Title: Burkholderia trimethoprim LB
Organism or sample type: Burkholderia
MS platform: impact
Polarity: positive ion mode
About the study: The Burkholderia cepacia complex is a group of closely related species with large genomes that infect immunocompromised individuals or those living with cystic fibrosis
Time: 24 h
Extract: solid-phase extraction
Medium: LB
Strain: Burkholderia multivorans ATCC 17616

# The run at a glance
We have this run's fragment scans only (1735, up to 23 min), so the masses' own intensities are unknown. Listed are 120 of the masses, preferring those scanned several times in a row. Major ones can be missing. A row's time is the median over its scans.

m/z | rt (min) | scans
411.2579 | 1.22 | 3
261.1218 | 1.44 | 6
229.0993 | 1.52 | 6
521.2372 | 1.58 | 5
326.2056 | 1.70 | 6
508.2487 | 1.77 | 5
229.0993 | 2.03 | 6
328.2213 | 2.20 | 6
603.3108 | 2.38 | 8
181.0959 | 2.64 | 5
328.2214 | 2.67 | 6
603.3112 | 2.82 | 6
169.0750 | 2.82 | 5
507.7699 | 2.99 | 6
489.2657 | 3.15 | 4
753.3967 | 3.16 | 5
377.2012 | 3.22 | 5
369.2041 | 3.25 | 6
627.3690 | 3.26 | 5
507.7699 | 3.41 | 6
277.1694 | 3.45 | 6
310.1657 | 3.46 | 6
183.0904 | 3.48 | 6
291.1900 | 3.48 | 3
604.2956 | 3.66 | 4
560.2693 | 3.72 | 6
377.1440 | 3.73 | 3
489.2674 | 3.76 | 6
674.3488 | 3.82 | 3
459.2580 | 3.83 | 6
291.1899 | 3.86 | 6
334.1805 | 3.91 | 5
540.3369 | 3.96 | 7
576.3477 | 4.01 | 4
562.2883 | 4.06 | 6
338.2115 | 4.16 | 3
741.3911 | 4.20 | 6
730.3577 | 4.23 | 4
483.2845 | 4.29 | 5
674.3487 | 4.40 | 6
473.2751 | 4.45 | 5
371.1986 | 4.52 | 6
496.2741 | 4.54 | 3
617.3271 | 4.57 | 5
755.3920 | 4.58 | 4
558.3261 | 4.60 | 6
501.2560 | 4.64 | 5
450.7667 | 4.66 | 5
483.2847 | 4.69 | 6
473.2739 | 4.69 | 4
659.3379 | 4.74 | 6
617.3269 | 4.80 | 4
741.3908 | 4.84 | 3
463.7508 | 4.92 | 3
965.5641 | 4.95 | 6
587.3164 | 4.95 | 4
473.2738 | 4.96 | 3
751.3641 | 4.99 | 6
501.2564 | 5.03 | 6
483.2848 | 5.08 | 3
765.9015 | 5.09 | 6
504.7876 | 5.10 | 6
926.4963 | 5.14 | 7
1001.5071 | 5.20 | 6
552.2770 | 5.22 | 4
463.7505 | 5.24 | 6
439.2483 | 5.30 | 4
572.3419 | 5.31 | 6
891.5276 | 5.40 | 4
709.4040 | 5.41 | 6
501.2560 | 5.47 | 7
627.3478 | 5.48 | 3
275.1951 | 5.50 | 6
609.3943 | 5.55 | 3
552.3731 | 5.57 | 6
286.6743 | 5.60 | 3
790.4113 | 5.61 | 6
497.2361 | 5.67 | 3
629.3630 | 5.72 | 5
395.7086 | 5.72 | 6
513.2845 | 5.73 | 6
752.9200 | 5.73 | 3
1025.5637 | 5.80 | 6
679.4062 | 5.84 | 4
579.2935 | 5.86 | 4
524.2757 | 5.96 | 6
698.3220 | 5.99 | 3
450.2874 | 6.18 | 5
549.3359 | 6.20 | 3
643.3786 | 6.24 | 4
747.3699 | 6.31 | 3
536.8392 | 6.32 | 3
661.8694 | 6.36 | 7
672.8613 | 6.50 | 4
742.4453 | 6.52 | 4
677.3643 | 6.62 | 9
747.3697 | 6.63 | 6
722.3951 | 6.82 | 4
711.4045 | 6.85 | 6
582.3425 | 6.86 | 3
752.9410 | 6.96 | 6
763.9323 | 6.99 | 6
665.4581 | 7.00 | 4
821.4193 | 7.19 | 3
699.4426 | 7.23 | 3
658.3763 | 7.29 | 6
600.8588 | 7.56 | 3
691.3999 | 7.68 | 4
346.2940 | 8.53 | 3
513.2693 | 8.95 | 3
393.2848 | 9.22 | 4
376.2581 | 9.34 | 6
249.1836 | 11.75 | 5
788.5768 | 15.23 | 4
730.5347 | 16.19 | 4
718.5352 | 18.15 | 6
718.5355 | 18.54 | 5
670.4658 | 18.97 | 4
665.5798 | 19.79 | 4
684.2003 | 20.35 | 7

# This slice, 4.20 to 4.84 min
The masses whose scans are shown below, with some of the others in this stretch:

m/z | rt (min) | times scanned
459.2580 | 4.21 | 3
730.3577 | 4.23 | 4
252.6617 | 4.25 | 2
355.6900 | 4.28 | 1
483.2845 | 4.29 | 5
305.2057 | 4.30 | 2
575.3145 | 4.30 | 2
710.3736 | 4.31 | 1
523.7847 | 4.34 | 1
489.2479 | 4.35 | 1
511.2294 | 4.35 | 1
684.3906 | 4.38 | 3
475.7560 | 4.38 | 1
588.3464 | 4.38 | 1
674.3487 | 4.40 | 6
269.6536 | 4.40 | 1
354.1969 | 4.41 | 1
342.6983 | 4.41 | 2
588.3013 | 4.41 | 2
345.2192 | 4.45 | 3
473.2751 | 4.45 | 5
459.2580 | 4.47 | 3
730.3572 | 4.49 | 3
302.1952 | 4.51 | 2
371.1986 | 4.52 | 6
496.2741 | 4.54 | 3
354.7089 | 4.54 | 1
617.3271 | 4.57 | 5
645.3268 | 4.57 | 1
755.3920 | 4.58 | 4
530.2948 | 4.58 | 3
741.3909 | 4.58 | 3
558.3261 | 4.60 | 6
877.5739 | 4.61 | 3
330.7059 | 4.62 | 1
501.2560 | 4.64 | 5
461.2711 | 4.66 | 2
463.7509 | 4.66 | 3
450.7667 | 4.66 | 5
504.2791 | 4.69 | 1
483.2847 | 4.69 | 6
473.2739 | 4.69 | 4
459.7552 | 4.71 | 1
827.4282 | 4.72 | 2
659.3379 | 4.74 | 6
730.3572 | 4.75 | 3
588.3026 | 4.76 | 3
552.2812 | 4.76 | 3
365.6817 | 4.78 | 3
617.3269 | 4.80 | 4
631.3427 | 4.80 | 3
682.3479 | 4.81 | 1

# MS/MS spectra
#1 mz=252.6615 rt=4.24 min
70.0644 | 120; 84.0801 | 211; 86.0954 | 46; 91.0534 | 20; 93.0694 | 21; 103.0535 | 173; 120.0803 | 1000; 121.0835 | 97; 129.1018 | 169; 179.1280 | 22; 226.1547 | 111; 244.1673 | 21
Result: No annotation.

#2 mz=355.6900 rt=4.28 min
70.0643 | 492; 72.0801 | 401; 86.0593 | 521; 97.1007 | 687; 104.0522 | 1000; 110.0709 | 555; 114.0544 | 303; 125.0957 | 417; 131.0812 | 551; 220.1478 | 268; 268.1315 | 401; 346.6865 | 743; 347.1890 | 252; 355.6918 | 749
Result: Small ions: 131.0812 C5H11N2O2+, 125.0957 C8H13O+, 114.0544 C5H8NO2+, 110.0709 C5H8N3+, 97.1007 C7H13+, 86.0593 C4H8NO+, 72.0801 C4H10N+, 70.0643 C4H8N+. Often a marker: 110.0709 (histidine immonium), 70.0643 (proline immonium); isomers are possible.

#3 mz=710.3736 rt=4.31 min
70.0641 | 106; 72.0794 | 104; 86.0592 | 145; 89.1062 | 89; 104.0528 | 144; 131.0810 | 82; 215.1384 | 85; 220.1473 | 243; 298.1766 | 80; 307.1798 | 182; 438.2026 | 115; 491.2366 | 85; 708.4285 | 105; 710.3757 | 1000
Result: Ion formula probably C29H56N7O11S+. Confidence 0.51.
Assigned peaks: 70.0641 = C4H8N+; 72.0794 = C4H10N+; 86.0592 = C4H8NO+; 89.1062 = C4H13N2+; 104.0528 = C4H10NS+; 131.0810 = C5H11N2O2+; 215.1384 = C10H19N2O3+; 220.1473 = C9H22N3OS+; 298.1766 = C15H20N7+; 491.2366 = C17H39N4O10S+; 710.3757 = C29H56N7O11S+ precursor

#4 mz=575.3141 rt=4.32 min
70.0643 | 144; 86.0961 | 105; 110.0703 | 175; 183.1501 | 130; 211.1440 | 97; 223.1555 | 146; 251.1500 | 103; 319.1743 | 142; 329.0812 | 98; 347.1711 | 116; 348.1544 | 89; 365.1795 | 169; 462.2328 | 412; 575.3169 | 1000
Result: Ion C26H44N6NaO7+, likely [M+Na]+ of C26H44N6O7; structure open. Confidence 0.74.
Assigned peaks: 70.0643 = C4H8N+; 86.0961 = C5H12N+; 110.0703 = C5H8N3+; 223.1555 = C13H21NO2+•; 348.1544 = C17H22N3O5+; 365.1795 = C17H25N4O5+

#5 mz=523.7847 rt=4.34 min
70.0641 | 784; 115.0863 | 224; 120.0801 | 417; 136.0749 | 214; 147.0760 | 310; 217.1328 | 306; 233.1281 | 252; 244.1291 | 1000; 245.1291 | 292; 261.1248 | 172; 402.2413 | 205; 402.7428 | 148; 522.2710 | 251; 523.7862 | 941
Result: Small ions: 147.0760 C5H11N2O3+, 136.0749 C8H10NO+, 115.0863 C5H11N2O+, 70.0641 C4H8N+. Often a marker: 136.0749 (tyrosine immonium), 70.0641 (proline immonium); isomers are possible.

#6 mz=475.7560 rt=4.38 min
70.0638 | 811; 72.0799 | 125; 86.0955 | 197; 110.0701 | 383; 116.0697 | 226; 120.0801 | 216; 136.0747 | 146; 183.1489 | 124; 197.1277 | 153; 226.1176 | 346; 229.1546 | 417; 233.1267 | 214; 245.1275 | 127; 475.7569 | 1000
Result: Small ions: 116.0697 C5H10NO2+, 110.0701 C5H8N3+, 86.0955 C5H12N+, 72.0799 C4H10N+. Often a marker: 110.0701 (histidine immonium), 86.0955 (leucine or isoleucine immonium); isomers are possible.

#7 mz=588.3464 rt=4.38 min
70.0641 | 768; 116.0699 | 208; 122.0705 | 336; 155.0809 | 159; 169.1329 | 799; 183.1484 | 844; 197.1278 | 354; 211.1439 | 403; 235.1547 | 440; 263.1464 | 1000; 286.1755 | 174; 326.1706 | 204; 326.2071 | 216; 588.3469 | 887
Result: Ion C29H46N7O6+, likely [M+H]+ of C29H45N7O6; structure open. Confidence 0.71.
Assigned peaks: 70.0641 = C4H8N+; 116.0699 = C5H10NO2+; 122.0705 = C6H8N3+; 155.0809 = C7H11N2O2+; 169.1329 = C9H17N2O+; 197.1278 = C10H17N2O2+; 235.1547 = C12H19N4O+; 588.3469 = C29H46N7O6+ precursor

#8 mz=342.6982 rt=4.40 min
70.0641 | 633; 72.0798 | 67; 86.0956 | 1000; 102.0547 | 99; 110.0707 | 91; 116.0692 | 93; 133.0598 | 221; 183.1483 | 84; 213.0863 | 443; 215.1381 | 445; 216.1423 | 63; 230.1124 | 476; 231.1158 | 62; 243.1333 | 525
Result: Small ions: 110.0707 C5H8N3+, 102.0547 C4H8NO2+, 86.0956 C5H12N+, 72.0798 C4H10N+, 70.0641 C4H8N+. Often a marker: 86.0956 (leucine or isoleucine immonium), 70.0641 (proline immonium); isomers are possible.

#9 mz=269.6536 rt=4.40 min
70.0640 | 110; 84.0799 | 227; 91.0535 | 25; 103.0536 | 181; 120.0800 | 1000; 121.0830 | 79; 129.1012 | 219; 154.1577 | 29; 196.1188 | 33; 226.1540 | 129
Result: Not annotated.

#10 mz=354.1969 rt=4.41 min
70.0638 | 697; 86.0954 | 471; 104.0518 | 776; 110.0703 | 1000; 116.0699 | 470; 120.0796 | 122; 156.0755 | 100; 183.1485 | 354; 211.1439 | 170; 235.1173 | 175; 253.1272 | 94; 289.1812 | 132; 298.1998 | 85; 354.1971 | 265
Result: Small ions: 156.0755 C6H10N3O2+, 116.0699 C5H10NO2+, 110.0703 C5H8N3+, 86.0954 C5H12N+. Often a marker: 110.0703 (histidine immonium), 86.0954 (leucine or isoleucine immonium); isomers are possible.

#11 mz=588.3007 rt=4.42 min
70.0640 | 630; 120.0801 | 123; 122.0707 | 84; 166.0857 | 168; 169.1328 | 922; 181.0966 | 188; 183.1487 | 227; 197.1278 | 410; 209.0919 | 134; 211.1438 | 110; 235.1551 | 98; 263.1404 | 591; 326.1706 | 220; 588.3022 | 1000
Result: Tentatively CC(C)C(NC(=O)C1CCCN1)C(=O)NC(CCC(=O)O)C(=O)N1CCCC1C(=O)NC(Cc1ccccc1)C(=O)O or a related isomer (C29H41N5O8, [M+H]+). Confidence 0.51.
Assigned peaks: 70.0640 = C4H8N+; 122.0707 = C6H8N3+; 166.0857 = C9H12NO2+; 169.1328 = C9H17N2O+; 181.0966 = C9H13N2O2+; 197.1278 = C10H17N2O2+; 209.0919 = C10H13N2O3+; 263.1404 = C17H17N3+•; 588.3022 = C29H42N5O8+ precursor

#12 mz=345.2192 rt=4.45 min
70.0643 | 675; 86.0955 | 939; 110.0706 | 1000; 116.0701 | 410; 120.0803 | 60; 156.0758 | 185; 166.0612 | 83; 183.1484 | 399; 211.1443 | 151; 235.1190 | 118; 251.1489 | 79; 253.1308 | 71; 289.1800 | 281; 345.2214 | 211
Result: Small ions: 116.0701 C5H10NO2+, 110.0706 C5H8N3+, 86.0955 C5H12N+, 70.0643 C4H8N+. Often a marker: 110.0706 (histidine immonium), 86.0955 (leucine or isoleucine immonium), 70.0643 (proline immonium); isomers are possible.

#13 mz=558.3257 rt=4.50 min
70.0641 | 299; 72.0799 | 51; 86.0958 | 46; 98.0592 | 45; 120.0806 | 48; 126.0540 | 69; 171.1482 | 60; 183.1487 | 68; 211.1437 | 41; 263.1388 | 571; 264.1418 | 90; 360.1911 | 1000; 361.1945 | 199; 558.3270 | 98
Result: Likely CC(C)C(N)C(=O)NC(C(=O)N1CCCC1C(=O)N1CCCC1C(=O)NC(Cc1ccccc1)C(=O)O)C(C)C or a close isomer (C29H43N5O6, [M+H]+). Confidence 0.78. Class: Polypeptides.
Assigned peaks: 70.0641 = C4H8N+; 72.0799 = C4H10N+; 86.0958 = C5H12N+; 98.0592 = C5H8NO+; 126.0540 = C6H8NO2+; 171.1482 = C9H19N2O+; 263.1388 = C14H19N2O3+; 558.3270 = C29H44N5O6+ precursor

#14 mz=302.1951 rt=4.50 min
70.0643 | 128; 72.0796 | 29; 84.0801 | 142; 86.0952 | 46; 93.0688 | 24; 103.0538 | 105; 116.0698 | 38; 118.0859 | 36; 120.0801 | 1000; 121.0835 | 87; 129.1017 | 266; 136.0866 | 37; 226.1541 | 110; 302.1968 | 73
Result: Ranked ion formulas (unconfirmed): C15H28NO5+, score 0.64. The first would be C15H27NO5 as [M+H]+. Assuming C15H28NO5+: assigned product ions: 103.0538 C8H7+, 86.0952 C5H12N+, 84.0801 C5H10N+, 70.0643 C4H8N+.

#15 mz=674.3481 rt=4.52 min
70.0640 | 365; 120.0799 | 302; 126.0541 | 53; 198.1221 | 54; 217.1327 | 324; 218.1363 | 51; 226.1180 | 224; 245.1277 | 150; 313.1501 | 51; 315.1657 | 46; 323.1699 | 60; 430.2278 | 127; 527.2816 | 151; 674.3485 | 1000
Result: Likely CC(C)C(NC(=O)C(CO)NC(=O)C(CCC(N)=O)NC(=O)C1CCCN1C(=O)C1CCCN1C(=O)C(N)Cc1ccccc1)C(=O)O or a close isomer (C32H47N7O9, [M+H]+). Confidence 0.77. Class: Polypeptides.
Assigned peaks: 70.0640 = C4H8N+; 126.0541 = C6H8NO2+; 198.1221 = C9H16N3O2+; 217.1327 = C13H17N2O+; 226.1180 = C10H16N3O3+; 245.1277 = C14H17N2O2+; 315.1657 = C13H23N4O5+; 323.1699 = C15H23N4O4+; 430.2278 = C18H32N5O7+; 674.3485 = C32H48N7O9+ precursor

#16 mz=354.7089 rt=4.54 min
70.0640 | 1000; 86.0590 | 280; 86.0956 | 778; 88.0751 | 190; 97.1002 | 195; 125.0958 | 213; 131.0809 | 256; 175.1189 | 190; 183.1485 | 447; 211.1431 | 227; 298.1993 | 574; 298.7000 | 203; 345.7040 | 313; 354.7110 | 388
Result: Small ions: 131.0809 C5H11N2O2+, 125.0958 C8H13O+, 97.1002 C7H13+, 88.0751 C4H10NO+, 86.0956 C5H12N+, 86.0590 C4H8NO+. Often a marker: 86.0956 (leucine or isoleucine immonium); isomers are possible.

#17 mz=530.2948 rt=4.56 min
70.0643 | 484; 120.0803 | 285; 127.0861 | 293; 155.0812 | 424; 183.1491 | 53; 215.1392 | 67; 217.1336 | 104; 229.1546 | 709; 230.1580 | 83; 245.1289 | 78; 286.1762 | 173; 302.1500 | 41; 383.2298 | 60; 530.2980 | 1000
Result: Small ions: 155.0812 C7H11N2O2+, 127.0861 C6H11N2O+, 70.0643 C4H8N+. Often a marker: 70.0643 (proline immonium); isomers are possible.

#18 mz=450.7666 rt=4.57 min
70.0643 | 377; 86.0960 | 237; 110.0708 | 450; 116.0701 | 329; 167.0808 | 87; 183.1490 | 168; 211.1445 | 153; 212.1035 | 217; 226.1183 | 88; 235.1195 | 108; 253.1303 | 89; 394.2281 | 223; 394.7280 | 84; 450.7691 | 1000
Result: Small ions: 167.0808 C8H11N2O2+, 116.0701 C5H10NO2+, 110.0708 C5H8N3+, 86.0960 C5H12N+, 70.0643 C4H8N+. Often a marker: 110.0708 (histidine immonium), 86.0960 (leucine or isoleucine immonium), 70.0643 (proline immonium); isomers are possible.

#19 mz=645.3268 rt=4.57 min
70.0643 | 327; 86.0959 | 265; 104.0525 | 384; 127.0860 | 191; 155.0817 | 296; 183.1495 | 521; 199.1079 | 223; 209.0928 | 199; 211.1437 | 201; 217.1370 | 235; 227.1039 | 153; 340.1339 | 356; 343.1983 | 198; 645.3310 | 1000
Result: Small ions: 127.0860 C6H11N2O+, 86.0959 C5H12N+, 70.0643 C4H8N+. Often a marker: 86.0959 (leucine or isoleucine immonium), 70.0643 (proline immonium); isomers are possible.

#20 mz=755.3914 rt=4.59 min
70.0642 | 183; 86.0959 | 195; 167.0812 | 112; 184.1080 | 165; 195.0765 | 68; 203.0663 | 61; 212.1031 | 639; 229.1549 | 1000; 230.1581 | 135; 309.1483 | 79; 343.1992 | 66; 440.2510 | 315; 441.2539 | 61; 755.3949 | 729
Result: Small ions: 86.0959 C5H12N+, 70.0642 C4H8N+. Often a marker: 86.0959 (leucine or isoleucine immonium), 70.0642 (proline immonium); isomers are possible.

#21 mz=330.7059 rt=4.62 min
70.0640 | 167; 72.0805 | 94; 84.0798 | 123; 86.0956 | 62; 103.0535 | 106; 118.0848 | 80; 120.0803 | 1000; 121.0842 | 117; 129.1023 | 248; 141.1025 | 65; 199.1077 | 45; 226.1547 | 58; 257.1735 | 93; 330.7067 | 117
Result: Small ions: 129.1023 C6H13N2O+, 103.0535 C8H7+, 86.0956 C5H12N+, 84.0798 C5H10N+, 72.0805 C4H10N+.

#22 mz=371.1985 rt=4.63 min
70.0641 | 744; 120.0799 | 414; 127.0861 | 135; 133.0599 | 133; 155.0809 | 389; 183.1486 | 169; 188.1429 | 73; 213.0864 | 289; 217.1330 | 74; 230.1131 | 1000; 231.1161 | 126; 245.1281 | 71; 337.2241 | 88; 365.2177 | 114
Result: Small ions: 155.0809 C7H11N2O2+, 127.0861 C6H11N2O+, 70.0641 C4H8N+. Often a marker: 70.0641 (proline immonium); isomers are possible.

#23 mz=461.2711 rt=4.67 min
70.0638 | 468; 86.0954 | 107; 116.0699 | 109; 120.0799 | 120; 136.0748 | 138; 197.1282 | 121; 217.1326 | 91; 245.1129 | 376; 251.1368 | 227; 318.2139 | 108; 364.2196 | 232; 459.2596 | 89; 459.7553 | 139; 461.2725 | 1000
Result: Ion formula probably C22H38N4NaO5+. Confidence 0.51.
Assigned peaks: 70.0638 = C4H8N+; 86.0954 = C5H12N+; 116.0699 = C5H10NO2+; 136.0748 = C8H10NO+; 217.1326 = C13H17N2O+; 251.1368 = C13H19N2O3+; 318.2139 = C16H29N3NaO2+; 364.2196 = C17H31N3NaO4+; 461.2725 = C22H38N4NaO5+ precursor

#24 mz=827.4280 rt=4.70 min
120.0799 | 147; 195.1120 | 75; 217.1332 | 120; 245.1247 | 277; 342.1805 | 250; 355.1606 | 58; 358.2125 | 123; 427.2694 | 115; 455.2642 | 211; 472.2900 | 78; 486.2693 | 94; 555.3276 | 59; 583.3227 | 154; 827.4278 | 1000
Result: Ion C40H59N8O11+, likely [M+H]+ of C40H58N8O11; structure open. A better scan would help confirm this. Confidence 0.85.
Assigned peaks: 195.1120 = C10H15N2O2+; 217.1332 = C13H17N2O+; 245.1247 = C10H13N8+; 342.1805 = C19H24N3O3+; 827.4278 = C40H59N8O11+ precursor

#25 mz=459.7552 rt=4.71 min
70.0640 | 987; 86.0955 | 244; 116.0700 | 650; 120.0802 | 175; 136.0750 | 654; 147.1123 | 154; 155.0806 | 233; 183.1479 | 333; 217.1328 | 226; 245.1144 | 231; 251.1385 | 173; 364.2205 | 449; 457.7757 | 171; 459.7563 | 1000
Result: Small ions: 155.0806 C7H11N2O2+, 147.1123 C6H15N2O2+, 136.0750 C8H10NO+, 116.0700 C5H10NO2+, 86.0955 C5H12N+. Often a marker: 136.0750 (tyrosine immonium), 86.0955 (leucine or isoleucine immonium); isomers are possible.

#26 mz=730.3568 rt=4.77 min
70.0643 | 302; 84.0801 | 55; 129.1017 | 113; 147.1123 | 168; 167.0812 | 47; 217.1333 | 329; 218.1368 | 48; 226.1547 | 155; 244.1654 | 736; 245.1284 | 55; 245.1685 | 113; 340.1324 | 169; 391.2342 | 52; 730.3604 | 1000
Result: Small ions: 147.1123 C6H15N2O2+, 129.1017 C6H13N2O+, 84.0801 C5H10N+, 70.0643 C4H8N+. Often a marker: 70.0643 (proline immonium); isomers are possible.

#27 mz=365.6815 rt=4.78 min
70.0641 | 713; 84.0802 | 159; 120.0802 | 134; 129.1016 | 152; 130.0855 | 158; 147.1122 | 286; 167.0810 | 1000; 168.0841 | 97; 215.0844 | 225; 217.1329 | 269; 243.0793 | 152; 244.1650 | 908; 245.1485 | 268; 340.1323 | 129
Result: Small ions: 147.1122 C6H15N2O2+, 130.0855 C6H12NO2+, 129.1016 C6H13N2O+, 84.0802 C5H10N+, 70.0641 C4H8N+. Often a marker: 84.0802 (lysine or pipecolate immonium), 70.0641 (proline immonium); isomers are possible.

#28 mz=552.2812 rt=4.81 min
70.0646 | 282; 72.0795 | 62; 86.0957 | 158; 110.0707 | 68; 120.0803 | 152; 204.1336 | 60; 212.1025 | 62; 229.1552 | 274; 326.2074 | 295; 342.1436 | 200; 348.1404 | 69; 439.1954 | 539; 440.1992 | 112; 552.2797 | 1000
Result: Small ions: 110.0707 C5H8N3+, 86.0957 C5H12N+, 70.0646 C4H8N+. Often a marker: 86.0957 (leucine or isoleucine immonium), 70.0646 (proline immonium); isomers are possible.

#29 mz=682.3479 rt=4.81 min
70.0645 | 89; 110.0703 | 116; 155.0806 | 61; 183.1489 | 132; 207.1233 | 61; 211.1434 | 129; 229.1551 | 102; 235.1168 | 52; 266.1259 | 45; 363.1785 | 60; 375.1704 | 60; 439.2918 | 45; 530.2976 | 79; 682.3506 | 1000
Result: Small ions: 155.0806 C7H11N2O2+, 110.0703 C5H8N3+, 70.0645 C4H8N+. Often a marker: 110.0703 (histidine immonium), 70.0645 (proline immonium); isomers are possible.

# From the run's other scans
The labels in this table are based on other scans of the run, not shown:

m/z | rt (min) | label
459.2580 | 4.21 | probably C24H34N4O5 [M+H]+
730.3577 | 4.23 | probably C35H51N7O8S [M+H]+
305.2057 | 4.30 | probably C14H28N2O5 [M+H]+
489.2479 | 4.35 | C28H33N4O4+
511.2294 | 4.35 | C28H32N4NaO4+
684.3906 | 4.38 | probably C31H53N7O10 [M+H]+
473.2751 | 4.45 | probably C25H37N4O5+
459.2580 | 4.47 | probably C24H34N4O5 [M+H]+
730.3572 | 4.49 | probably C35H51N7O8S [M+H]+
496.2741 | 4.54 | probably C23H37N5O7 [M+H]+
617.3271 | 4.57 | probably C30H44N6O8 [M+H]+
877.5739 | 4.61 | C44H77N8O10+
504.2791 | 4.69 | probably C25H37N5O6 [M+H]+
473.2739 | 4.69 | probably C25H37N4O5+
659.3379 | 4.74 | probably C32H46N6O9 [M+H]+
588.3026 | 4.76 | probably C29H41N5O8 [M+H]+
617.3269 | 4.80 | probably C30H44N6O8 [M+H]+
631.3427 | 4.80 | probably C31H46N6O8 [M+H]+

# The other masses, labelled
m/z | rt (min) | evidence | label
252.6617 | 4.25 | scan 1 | unassigned
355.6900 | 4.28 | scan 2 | unassigned
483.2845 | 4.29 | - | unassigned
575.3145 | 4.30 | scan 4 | probably C26H44N6O7 [M+Na]+
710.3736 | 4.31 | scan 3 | tentatively C29H56N7O11S+
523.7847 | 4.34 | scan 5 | unassigned
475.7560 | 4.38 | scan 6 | unassigned
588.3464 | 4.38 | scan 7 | probably C29H45N7O6 [M+H]+
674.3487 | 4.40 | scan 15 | likely CC(C)C(NC(=O)C(CO)NC(=O)C(CCC(N)=O)NC(=O)C1CCCN1C(=O)C1CCCN1C(=O)C(N)Cc1ccccc1)C(=O)O or an isomer, C32H47N7O9 [M+H]+
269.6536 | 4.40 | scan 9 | unassigned
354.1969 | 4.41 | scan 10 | unassigned
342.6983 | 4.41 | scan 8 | unassigned
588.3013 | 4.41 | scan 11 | tentatively CC(C)C(NC(=O)C1CCCN1)C(=O)NC(CCC(=O)O)C(=O)N1CCCC1C(=O)NC(Cc1ccccc1)C(=O)O or an isomer, C29H41N5O8 [M+H]+
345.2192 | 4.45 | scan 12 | unassigned
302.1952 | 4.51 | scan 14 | unassigned
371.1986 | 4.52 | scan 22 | unassigned
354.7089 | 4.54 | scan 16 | unassigned
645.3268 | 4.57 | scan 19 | unassigned
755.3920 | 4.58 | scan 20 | unassigned
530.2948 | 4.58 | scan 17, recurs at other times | unassigned (perhaps background, or a peak's tail)
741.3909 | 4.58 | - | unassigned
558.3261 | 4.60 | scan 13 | likely CC(C)C(N)C(=O)NC(C(=O)N1CCCC1C(=O)N1CCCC1C(=O)NC(Cc1ccccc1)C(=O)O)C(C)C or an isomer, C29H43N5O6 [M+H]+
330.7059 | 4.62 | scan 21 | unassigned
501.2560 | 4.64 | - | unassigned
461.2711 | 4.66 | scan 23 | tentatively C22H38N4NaO5+
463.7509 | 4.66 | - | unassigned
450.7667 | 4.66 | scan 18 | unassigned
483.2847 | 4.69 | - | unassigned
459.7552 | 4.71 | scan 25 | unassigned
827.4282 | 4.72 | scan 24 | probably C40H58N8O11 [M+H]+
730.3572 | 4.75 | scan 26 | unassigned
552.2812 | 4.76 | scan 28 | unassigned
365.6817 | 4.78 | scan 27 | unassigned
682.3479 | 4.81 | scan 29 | unassigned